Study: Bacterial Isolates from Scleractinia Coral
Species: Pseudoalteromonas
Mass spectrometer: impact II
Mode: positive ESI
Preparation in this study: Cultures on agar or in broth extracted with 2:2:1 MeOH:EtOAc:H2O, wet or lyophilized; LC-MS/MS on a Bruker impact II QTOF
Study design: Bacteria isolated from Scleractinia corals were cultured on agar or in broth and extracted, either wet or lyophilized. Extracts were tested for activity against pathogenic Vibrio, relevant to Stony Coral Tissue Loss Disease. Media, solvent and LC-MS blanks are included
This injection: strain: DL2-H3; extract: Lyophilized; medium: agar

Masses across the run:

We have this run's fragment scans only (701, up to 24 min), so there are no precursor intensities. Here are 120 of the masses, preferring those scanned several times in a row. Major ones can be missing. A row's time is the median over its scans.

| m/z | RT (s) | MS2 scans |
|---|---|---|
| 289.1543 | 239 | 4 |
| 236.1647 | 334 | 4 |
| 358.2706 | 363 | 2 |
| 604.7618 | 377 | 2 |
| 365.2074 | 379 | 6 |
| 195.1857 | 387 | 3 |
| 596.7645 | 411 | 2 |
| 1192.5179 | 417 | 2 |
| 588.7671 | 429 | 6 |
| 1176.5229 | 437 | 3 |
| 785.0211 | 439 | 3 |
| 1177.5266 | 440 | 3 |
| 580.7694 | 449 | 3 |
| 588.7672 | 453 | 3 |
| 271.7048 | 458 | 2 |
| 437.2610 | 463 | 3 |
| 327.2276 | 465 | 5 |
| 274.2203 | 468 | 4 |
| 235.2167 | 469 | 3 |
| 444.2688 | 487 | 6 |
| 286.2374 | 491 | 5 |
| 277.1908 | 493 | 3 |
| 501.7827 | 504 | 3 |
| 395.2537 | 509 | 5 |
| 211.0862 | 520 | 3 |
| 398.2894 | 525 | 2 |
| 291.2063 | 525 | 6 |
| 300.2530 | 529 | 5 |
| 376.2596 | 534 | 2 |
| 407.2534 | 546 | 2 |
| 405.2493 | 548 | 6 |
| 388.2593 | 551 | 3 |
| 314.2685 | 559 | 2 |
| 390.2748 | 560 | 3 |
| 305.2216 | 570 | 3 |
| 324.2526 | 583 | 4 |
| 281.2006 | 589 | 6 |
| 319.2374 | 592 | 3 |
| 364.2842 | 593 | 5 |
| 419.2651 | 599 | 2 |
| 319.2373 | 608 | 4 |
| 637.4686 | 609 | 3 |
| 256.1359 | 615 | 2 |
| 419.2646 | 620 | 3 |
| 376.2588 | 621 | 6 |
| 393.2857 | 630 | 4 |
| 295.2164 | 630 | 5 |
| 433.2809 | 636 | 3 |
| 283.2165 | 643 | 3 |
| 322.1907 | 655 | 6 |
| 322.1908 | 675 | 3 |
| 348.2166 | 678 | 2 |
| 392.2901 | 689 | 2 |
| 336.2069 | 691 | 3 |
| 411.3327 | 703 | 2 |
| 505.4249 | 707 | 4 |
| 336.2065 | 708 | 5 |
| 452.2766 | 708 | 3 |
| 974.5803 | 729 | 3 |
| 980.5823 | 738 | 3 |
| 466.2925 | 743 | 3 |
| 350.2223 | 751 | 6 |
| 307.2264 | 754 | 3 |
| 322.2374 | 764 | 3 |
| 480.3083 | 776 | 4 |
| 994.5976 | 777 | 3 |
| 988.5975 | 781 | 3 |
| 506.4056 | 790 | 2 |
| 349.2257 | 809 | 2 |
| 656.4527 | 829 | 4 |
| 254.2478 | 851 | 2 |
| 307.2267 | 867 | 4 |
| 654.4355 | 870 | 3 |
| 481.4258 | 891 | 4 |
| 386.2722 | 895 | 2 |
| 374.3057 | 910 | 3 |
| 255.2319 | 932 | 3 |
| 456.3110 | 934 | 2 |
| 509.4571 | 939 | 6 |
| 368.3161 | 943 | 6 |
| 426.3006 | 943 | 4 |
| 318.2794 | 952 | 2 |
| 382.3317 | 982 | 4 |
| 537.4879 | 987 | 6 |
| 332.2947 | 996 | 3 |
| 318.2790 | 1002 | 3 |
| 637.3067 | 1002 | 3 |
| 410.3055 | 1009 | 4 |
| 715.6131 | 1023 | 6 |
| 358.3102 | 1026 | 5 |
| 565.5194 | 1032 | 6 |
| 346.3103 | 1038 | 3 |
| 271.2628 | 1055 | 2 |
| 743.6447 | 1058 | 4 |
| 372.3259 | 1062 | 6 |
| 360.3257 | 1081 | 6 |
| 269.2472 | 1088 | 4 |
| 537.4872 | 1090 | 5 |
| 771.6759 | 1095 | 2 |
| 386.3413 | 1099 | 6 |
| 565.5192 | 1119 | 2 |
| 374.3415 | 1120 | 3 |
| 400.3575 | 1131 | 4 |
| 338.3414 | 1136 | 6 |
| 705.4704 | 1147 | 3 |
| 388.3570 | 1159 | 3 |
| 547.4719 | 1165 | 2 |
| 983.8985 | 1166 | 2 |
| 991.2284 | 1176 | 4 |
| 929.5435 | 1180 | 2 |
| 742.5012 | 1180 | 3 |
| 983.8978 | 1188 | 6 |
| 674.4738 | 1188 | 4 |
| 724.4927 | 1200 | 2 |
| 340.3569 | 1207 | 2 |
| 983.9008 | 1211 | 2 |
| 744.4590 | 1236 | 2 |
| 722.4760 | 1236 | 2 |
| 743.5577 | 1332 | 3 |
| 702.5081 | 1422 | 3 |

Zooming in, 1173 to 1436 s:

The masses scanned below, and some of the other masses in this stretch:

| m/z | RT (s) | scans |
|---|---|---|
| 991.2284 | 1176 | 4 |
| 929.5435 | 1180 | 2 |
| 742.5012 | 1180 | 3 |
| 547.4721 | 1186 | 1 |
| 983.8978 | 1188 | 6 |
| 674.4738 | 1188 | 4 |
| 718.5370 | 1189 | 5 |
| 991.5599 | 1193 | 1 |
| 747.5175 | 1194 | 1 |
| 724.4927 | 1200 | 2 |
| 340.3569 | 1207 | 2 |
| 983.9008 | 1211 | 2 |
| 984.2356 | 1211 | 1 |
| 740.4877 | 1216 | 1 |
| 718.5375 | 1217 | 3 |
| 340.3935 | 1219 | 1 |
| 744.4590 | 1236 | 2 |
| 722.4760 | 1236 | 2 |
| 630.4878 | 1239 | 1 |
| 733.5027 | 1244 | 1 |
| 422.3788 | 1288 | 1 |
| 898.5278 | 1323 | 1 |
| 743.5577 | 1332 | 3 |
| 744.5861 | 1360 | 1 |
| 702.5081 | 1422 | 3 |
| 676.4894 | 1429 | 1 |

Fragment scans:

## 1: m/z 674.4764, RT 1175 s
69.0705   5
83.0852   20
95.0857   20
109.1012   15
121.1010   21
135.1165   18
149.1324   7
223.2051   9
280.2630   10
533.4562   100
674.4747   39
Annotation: Fragments are those of a phosphatidylethanolamine. Mass fits PE 31:2, C36H68NO8P, as [M+H]+.
Peak formulas, by exact mass:
- 674.4747 C36H69NO8P+ (precursor)
- 533.4562 C34H61O4+
- 280.2630 C18H34NO+
- 223.2051 C15H27O+
- 149.1324 C11H17+
- 135.1165 C10H15+
- 121.1010 C9H13+
- 109.1012 C8H13+
- 95.0857 C7H11+
- 83.0852 C6H11+
- 69.0705 C5H9+

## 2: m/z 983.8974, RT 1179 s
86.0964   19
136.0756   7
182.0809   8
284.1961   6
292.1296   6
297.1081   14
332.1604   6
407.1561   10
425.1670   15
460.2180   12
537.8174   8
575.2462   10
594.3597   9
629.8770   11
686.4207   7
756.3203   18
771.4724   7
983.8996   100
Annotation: By mass alone: 136.0756 C8H10NO+, 86.0964 C5H12N+. No formula scored well. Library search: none.

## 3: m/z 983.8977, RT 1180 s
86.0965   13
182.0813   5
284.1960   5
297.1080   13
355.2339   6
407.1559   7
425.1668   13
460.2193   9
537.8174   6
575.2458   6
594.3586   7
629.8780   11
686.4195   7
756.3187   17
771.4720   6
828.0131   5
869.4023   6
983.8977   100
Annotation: By mass alone: 86.0965 C5H12N+. No formula scored well. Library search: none.

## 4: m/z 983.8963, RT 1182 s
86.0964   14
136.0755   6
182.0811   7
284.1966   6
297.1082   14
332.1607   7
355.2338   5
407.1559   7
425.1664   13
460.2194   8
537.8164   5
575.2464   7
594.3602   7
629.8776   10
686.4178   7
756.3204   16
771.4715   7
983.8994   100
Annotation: By mass alone: 136.0755 C8H10NO+, 86.0964 C5H12N+. No formula scored well. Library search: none.

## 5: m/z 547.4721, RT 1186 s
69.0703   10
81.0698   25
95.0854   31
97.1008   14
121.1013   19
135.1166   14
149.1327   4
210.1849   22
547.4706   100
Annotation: By mass alone: 149.1327 C11H17+, 135.1166 C10H15+, 121.1013 C9H13+, 97.1008 C7H13+, 95.0854 C7H11+, 81.0698 C6H9+, 69.0703 C5H9+. No formula scored well. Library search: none.

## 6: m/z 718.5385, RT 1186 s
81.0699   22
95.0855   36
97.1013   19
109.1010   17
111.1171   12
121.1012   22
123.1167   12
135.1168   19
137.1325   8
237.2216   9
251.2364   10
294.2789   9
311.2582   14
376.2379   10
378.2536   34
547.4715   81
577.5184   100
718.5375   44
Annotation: phosphatidylethanolamine; PE 34:1; C39H76NO8P; [M+H]+.
Peak formulas, by exact mass:
- 718.5375 C39H77NO8P+ (precursor)
- 577.5184 C37H69O4+
- 547.4715 C35H63O4+
- 311.2582 C19H35O3+
- 294.2789 C19H36NO+
- 251.2364 C17H31O+
- 237.2216 C16H29O+
- 137.1325 C10H17+
- 135.1168 C10H15+
- 123.1167 C9H15+
- 121.1012 C9H13+
- 111.1171 C8H15+
- 109.1010 C8H13+
- 97.1013 C7H13+
- 95.0855 C7H11+
- 81.0699 C6H9+

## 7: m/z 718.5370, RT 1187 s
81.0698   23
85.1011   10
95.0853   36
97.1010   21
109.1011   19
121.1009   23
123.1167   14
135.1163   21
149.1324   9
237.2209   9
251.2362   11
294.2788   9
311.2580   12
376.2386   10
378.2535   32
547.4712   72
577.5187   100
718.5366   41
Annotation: Level 3: PE 34:1 | C39H76NO8P | [M+H]+.
Peak formulas, by exact mass:
- 718.5366 C39H77NO8P+ (precursor)
- 577.5187 C37H69O4+
- 547.4712 C35H63O4+
- 311.2580 C19H35O3+
- 294.2788 C19H36NO+
- 251.2362 C17H31O+
- 237.2209 C16H29O+
- 149.1324 C11H17+
- 135.1163 C10H15+
- 123.1167 C9H15+
- 121.1009 C9H13+
- 109.1011 C8H13+
- 97.1010 C7H13+
- 95.0853 C7H11+
- 85.1011 C6H13+
- 81.0698 C6H9+

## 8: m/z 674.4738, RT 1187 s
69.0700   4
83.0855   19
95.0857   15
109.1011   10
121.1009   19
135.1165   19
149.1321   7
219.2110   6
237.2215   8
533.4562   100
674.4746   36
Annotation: Level 3: PE 31:2 | C36H68NO8P | [M+H]+.
Peak formulas, by exact mass:
- 674.4746 C36H69NO8P+ (precursor)
- 533.4562 C34H61O4+
- 237.2215 C16H29O+
- 219.2110 C16H27+
- 149.1321 C11H17+
- 135.1165 C10H15+
- 121.1009 C9H13+
- 109.1011 C8H13+
- 95.0857 C7H11+
- 83.0855 C6H11+
- 69.0700 C5H9+

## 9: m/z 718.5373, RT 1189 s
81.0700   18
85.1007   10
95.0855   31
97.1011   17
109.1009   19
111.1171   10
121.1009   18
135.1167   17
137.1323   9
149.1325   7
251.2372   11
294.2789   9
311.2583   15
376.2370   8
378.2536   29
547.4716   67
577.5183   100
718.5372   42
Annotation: phosphatidylethanolamine; PE 34:1; C39H76NO8P; [M+H]+.
Peak formulas, by exact mass:
- 718.5372 C39H77NO8P+ (precursor)
- 577.5183 C37H69O4+
- 547.4716 C35H63O4+
- 311.2583 C19H35O3+
- 294.2789 C19H36NO+
- 251.2372 C17H31O+
- 149.1325 C11H17+
- 137.1323 C10H17+
- 135.1167 C10H15+
- 121.1009 C9H13+
- 111.1171 C8H15+
- 109.1009 C8H13+
- 97.1011 C7H13+
- 95.0855 C7H11+
- 85.1007 C6H13+
- 81.0700 C6H9+

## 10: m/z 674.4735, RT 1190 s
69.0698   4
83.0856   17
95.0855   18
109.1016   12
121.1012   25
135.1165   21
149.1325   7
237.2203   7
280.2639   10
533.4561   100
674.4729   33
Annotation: [M+H]+ of PE 31:2, C36H68NO8P (rule-based lipid annotation). Only the total of carbons and double bonds is known.
Peak formulas, by exact mass:
- 674.4729 C36H69NO8P+ (precursor)
- 533.4561 C34H61O4+
- 280.2639 C18H34NO+
- 237.2203 C16H29O+
- 149.1325 C11H17+
- 135.1165 C10H15+
- 121.1012 C9H13+
- 109.1016 C8H13+
- 95.0855 C7H11+
- 83.0856 C6H11+

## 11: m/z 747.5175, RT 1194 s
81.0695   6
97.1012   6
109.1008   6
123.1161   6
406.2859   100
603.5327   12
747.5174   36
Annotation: Tentative composition C40H76O10P+.
Peak formulas, by exact mass:
- 747.5174 C40H76O10P+ (precursor)
- 603.5327 C39H71O4+
- 123.1161 C9H15+
- 109.1008 C8H13+
- 97.1012 C7H13+
- 81.0695 C6H9+

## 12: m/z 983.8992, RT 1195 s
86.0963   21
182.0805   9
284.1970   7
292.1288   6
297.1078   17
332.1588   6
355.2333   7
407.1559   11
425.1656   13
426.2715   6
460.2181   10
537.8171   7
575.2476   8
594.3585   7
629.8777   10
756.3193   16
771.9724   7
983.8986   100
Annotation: By mass alone: 86.0963 C5H12N+. No formula scored well. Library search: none.

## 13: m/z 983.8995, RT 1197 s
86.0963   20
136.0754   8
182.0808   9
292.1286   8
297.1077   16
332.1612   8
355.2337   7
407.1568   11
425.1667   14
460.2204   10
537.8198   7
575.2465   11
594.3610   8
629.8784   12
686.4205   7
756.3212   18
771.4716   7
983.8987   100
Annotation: By mass alone: 136.0754 C8H10NO+, 86.0963 C5H12N+. No formula scored well. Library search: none.

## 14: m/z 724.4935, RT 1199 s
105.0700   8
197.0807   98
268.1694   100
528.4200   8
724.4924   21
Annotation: By mass alone: 105.0700 C8H9+. Formula candidates: C47H66NO5+, score 0.48. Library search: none.

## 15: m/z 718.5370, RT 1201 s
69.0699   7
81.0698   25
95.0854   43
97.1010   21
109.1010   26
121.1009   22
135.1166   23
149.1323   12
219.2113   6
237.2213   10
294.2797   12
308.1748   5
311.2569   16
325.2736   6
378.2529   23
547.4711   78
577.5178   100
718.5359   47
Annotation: Fragments are those of a phosphatidylethanolamine. Mass fits PE 34:1, C39H76NO8P, as [M+H]+.
Peak formulas, by exact mass:
- 718.5359 C39H77NO8P+ (precursor)
- 577.5178 C37H69O4+
- 547.4711 C35H63O4+
- 325.2736 C20H37O3+
- 311.2569 C19H35O3+
- 294.2797 C19H36NO+
- 237.2213 C16H29O+
- 219.2113 C16H27+
- 149.1323 C11H17+
- 135.1166 C10H15+
- 121.1009 C9H13+
- 109.1010 C8H13+
- 97.1010 C7H13+
- 95.0854 C7H11+
- 81.0698 C6H9+
- 69.0699 C5H9+

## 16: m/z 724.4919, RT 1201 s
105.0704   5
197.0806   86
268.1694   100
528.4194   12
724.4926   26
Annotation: Tentative composition C40H71NO8P+. This scan alone may not settle the call.
Peak formulas, by exact mass:
- 724.4926 C40H71NO8P+ (precursor)
- 268.1694 C18H22NO+
- 197.0806 C10H13O4+
- 105.0704 C8H9+

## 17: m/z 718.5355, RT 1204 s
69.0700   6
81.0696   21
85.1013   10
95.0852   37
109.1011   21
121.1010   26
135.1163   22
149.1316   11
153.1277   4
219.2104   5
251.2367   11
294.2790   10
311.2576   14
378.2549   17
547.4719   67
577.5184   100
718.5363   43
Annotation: Level 3: PE 34:1 | C39H76NO8P | [M+H]+.
Peak formulas, by exact mass:
- 718.5363 C39H77NO8P+ (precursor)
- 577.5184 C37H69O4+
- 547.4719 C35H63O4+
- 311.2576 C19H35O3+
- 294.2790 C19H36NO+
- 251.2367 C17H31O+
- 219.2104 C16H27+
- 153.1277 C10H17O+
- 149.1316 C11H17+
- 135.1163 C10H15+
- 121.1010 C9H13+
- 109.1011 C8H13+
- 95.0852 C7H11+
- 85.1013 C6H13+
- 81.0696 C6H9+
- 69.0700 C5H9+

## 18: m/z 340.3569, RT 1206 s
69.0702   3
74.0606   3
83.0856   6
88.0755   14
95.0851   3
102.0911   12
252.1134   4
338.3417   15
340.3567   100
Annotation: C22H46NO+; most likely C22H45NO as [M+H]+. No structure assigned.
Ranked candidates for C22H45NO [M+H]+:
- Docosanamide, CCCCCCCCCCCCCCCCCCCCCC(N)=O (50%)
- something else (50%)
Peak formulas, by exact mass:
- 340.3567 C22H46NO+ (precursor)
- 102.0911 C5H12NO+
- 95.0851 C7H11+
- 88.0755 C4H10NO+
- 83.0856 C6H11+
- 74.0606 C3H8NO+
- 69.0702 C5H9+

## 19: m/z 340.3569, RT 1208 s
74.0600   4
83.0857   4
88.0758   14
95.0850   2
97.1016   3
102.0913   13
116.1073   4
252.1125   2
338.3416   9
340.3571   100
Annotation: Tentatively Docosanamide, CCCCCCCCCCCCCCCCCCCCCC(N)=O or a related isomer (C22H45NO, [M+H]+).
Peak formulas, by exact mass:
- 340.3571 C22H46NO+ (precursor)
- 116.1073 C6H14NO+
- 102.0913 C5H12NO+
- 97.1016 C7H13+
- 95.0850 C7H11+
- 88.0758 C4H10NO+
- 83.0857 C6H11+
- 74.0600 C3H8NO+

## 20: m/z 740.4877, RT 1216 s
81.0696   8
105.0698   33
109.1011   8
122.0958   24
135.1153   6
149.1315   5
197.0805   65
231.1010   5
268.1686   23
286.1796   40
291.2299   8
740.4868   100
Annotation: By mass alone: 122.0958 C8H12N+, 109.1011 C8H13+, 105.0698 C8H9+, 81.0696 C6H9+. Formula candidates: C47H66NO6+, score 0.40. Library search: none.

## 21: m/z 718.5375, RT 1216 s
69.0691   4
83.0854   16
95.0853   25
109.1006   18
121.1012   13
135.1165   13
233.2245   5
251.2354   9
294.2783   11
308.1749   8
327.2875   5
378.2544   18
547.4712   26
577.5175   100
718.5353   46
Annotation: Fragments are those of a phosphatidylethanolamine. Mass fits PE 34:1, C39H76NO8P, as [M+H]+. Sum composition; the individual chains are not resolved.
Peak formulas, by exact mass:
- 718.5353 C39H77NO8P+ (precursor)
- 577.5175 C37H69O4+
- 547.4712 C35H63O4+
- 294.2783 C19H36NO+
- 135.1165 C10H15+
- 121.1012 C9H13+
- 109.1006 C8H13+
- 95.0853 C7H11+
- 83.0854 C6H11+
- 69.0691 C5H9+

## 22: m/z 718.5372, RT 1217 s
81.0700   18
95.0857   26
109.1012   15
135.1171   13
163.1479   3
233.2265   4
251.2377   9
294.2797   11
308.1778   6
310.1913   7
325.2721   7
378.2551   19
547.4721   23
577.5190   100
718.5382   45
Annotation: PE 34:1, C39H76NO8P, [M+H]+; phosphatidylethanolamine by its class-specific fragments.
Peak formulas, by exact mass:
- 718.5382 C39H77NO8P+ (precursor)
- 577.5190 C37H69O4+
- 547.4721 C35H63O4+
- 294.2797 C19H36NO+
- 251.2377 C17H31O+
- 135.1171 C10H15+
- 109.1012 C8H13+
- 95.0857 C7H11+
- 81.0700 C6H9+

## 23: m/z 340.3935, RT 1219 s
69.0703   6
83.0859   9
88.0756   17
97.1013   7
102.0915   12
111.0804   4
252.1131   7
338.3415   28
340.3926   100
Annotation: By mass alone: 111.0804 C7H11O+, 102.0915 C5H12NO+, 97.1013 C7H13+, 88.0756 C4H10NO+, 83.0859 C6H11+, 69.0703 C5H9+. No formula scored well. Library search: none.

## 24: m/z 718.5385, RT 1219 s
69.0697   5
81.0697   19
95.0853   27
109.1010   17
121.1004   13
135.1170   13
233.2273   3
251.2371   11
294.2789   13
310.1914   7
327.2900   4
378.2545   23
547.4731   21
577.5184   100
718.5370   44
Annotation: Lipid: PE 34:1 (C39H76NO8P, [M+H]+).
Peak formulas, by exact mass:
- 718.5370 C39H77NO8P+ (precursor)
- 577.5184 C37H69O4+
- 547.4731 C35H63O4+
- 327.2900 C20H39O3+
- 294.2789 C19H36NO+
- 251.2371 C17H31O+
- 135.1170 C10H15+
- 121.1004 C9H13+
- 109.1010 C8H13+
- 95.0853 C7H11+
- 81.0697 C6H9+
- 69.0697 C5H9+

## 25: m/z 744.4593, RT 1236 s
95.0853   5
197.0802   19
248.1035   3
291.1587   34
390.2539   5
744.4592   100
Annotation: By mass alone: 95.0853 C7H11+. Formula candidates: C42H67NO8P+, score 0.27. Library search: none.

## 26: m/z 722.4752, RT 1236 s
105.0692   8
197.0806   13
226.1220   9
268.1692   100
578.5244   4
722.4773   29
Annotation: Formula candidates: C40H69NO8P+, score 0.71. Top candidate: [M+H]+ of C40H68NO8P. Under C40H69NO8P+: assigned ions: 268.1692 C18H22NO+, 226.1220 C15H16NO+, 197.0806 C10H13O4+, 105.0692 C8H9+. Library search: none.

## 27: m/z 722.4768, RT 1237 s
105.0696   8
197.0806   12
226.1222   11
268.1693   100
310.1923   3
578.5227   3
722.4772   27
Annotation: By mass alone: 105.0696 C8H9+. Formula candidates: C47H64NO5+, score 0.41; C40H69NO8P+, score 0.31. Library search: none.

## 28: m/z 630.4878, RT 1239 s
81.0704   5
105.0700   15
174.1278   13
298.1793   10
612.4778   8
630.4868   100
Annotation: Tentative composition C42H64NO3+.
Peak formulas, by exact mass:
- 630.4868 C42H64NO3+ (precursor)
- 612.4778 C42H62NO2+
- 298.1793 C19H24NO2+
- 174.1278 C12H16N+
- 105.0700 C8H9+
- 81.0704 C6H9+

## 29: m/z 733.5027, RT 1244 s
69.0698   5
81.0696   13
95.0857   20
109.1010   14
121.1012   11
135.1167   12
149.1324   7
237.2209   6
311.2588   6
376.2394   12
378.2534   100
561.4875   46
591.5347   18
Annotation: C39H74O10P+; most likely C39H73O10P as [M+H]+. No structure assigned. Class: Glycerophospholipids.
Peak formulas, by exact mass:
- 591.5347 C38H71O4+
- 561.4875 C36H65O4+
- 376.2394 C26H32O2+•
- 311.2588 C19H35O3+
- 237.2209 C16H29O+
- 149.1324 C11H17+
- 135.1167 C10H15+
- 121.1012 C9H13+
- 109.1010 C8H13+
- 95.0857 C7H11+
- 81.0696 C6H9+
- 69.0698 C5H9+

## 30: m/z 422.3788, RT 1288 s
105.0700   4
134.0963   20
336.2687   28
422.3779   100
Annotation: Tentative composition C30H48N+.
Peak formulas, by exact mass:
- 422.3779 C30H48N+ (precursor)
- 336.2687 C24H34N+
- 134.0963 C9H12N+
- 105.0700 C8H9+

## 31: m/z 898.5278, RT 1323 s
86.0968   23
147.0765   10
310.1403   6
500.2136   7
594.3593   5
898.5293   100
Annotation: By mass alone: 147.0765 C5H11N2O3+, 86.0968 C5H12N+. No formula scored well. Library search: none.

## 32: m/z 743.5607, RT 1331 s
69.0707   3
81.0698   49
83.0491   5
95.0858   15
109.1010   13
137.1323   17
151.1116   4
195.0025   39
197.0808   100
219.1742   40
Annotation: By mass alone: 137.1323 C10H17+, 109.1010 C8H13+, 95.0858 C7H11+, 81.0698 C6H9+. No formula scored well. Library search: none.

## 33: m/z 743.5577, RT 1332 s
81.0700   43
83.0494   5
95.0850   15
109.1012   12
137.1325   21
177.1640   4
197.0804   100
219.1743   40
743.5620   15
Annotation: Formula candidates: C42H80O8P+, score 0.76; C44H75N2O7+, score 0.12. Top candidate: [M+H]+ of C42H79O8P. Under C42H80O8P+: assigned ions: 219.1743 C15H23O+, 197.0804 C10H13O4+, 177.1640 C13H21+, 137.1325 C10H17+, 109.1012 C8H13+, 95.0850 C7H11+, 83.0494 C5H7O+, 81.0700 C6H9+. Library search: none.

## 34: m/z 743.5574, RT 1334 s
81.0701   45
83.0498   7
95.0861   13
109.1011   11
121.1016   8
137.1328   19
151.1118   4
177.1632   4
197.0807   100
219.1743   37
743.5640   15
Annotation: Formula candidates: C42H80O8P+, score 0.78; C44H75N2O7+, score 0.12. Top candidate: [M+H]+ of C42H79O8P. Under C42H80O8P+: assigned ions: 219.1743 C15H23O+, 197.0807 C10H13O4+, 137.1328 C10H17+, 121.1016 C9H13+, 109.1011 C8H13+, 95.0861 C7H11+, 83.0498 C5H7O+, 81.0701 C6H9+. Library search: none.

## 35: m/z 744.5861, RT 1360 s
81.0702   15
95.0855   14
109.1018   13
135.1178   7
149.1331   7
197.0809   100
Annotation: Tentative composition C42H83NO7P+.
Peak formulas, by exact mass:
- 197.0809 C10H13O4+
- 149.1331 C11H17+
- 109.1018 C8H13+
- 95.0855 C7H11+
- 81.0702 C6H9+

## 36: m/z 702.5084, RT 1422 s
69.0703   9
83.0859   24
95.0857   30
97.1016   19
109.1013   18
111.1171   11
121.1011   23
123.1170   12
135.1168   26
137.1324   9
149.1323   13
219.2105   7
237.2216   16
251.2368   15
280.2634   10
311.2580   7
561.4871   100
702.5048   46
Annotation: phosphatidylethanolamine; PE 33:2; C38H72NO8P; [M+H]+.
Peak formulas, by exact mass:
- 702.5048 C38H73NO8P+ (precursor)
- 561.4871 C36H65O4+
- 311.2580 C19H35O3+
- 280.2634 C18H34NO+
- 251.2368 C17H31O+
- 237.2216 C16H29O+
- 219.2105 C16H27+
- 149.1323 C11H17+
- 137.1324 C10H17+
- 135.1168 C10H15+
- 123.1170 C9H15+
- 121.1011 C9H13+
- 111.1171 C8H15+
- 109.1013 C8H13+
- 97.1016 C7H13+
- 95.0857 C7H11+
- 83.0859 C6H11+
- 69.0703 C5H9+

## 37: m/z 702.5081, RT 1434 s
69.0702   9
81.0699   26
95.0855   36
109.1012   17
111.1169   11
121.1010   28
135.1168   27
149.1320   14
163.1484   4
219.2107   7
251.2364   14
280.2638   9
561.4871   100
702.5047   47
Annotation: Lipid: PE 33:2 (C38H72NO8P, [M+H]+).
Peak formulas, by exact mass:
- 702.5047 C38H73NO8P+ (precursor)
- 561.4871 C36H65O4+
- 280.2638 C18H34NO+
- 251.2364 C17H31O+
- 219.2107 C16H27+
- 163.1484 C12H19+
- 149.1320 C11H17+
- 135.1168 C10H15+
- 121.1010 C9H13+
- 111.1169 C8H15+
- 109.1012 C8H13+
- 95.0855 C7H11+
- 81.0699 C6H9+
- 69.0702 C5H9+

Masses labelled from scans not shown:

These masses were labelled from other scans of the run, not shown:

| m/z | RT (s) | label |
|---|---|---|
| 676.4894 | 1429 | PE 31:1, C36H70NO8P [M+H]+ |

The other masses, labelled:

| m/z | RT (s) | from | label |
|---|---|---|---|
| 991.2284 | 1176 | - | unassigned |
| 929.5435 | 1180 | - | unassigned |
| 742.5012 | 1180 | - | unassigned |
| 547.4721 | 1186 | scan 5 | unassigned |
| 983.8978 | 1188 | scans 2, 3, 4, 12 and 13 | unassigned |
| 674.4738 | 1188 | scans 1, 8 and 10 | PE 31:2, C36H68NO8P [M+H]+ |
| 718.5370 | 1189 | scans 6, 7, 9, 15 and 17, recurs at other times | PE 34:1, C39H76NO8P [M+H]+ (perhaps background, or a peak's tail) |
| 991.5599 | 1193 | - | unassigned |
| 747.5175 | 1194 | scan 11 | tentatively C40H76O10P+ |
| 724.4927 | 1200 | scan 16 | tentatively C40H71NO8P+ |
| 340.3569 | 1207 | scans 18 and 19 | tentatively Docosanamide or an isomer, C22H45NO [M+H]+, usually a lab contaminant |
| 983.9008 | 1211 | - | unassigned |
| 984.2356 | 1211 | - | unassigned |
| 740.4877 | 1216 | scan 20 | unassigned |
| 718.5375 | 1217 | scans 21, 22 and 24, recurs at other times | PE 34:1, C39H76NO8P [M+H]+ (perhaps background, or a peak's tail) |
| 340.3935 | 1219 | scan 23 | unassigned |
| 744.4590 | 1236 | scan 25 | unassigned |
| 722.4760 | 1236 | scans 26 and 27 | unassigned |
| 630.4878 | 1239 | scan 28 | tentatively C42H64NO3+ |
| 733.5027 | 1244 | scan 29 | probably C39H73O10P [M+H]+ |
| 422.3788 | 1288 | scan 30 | tentatively C30H48N+ |
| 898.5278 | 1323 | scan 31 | unassigned |
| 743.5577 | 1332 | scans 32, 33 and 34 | unassigned |
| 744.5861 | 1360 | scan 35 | tentatively C42H83NO7P+ |
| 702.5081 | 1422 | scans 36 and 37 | PE 33:2, C38H72NO8P [M+H]+ |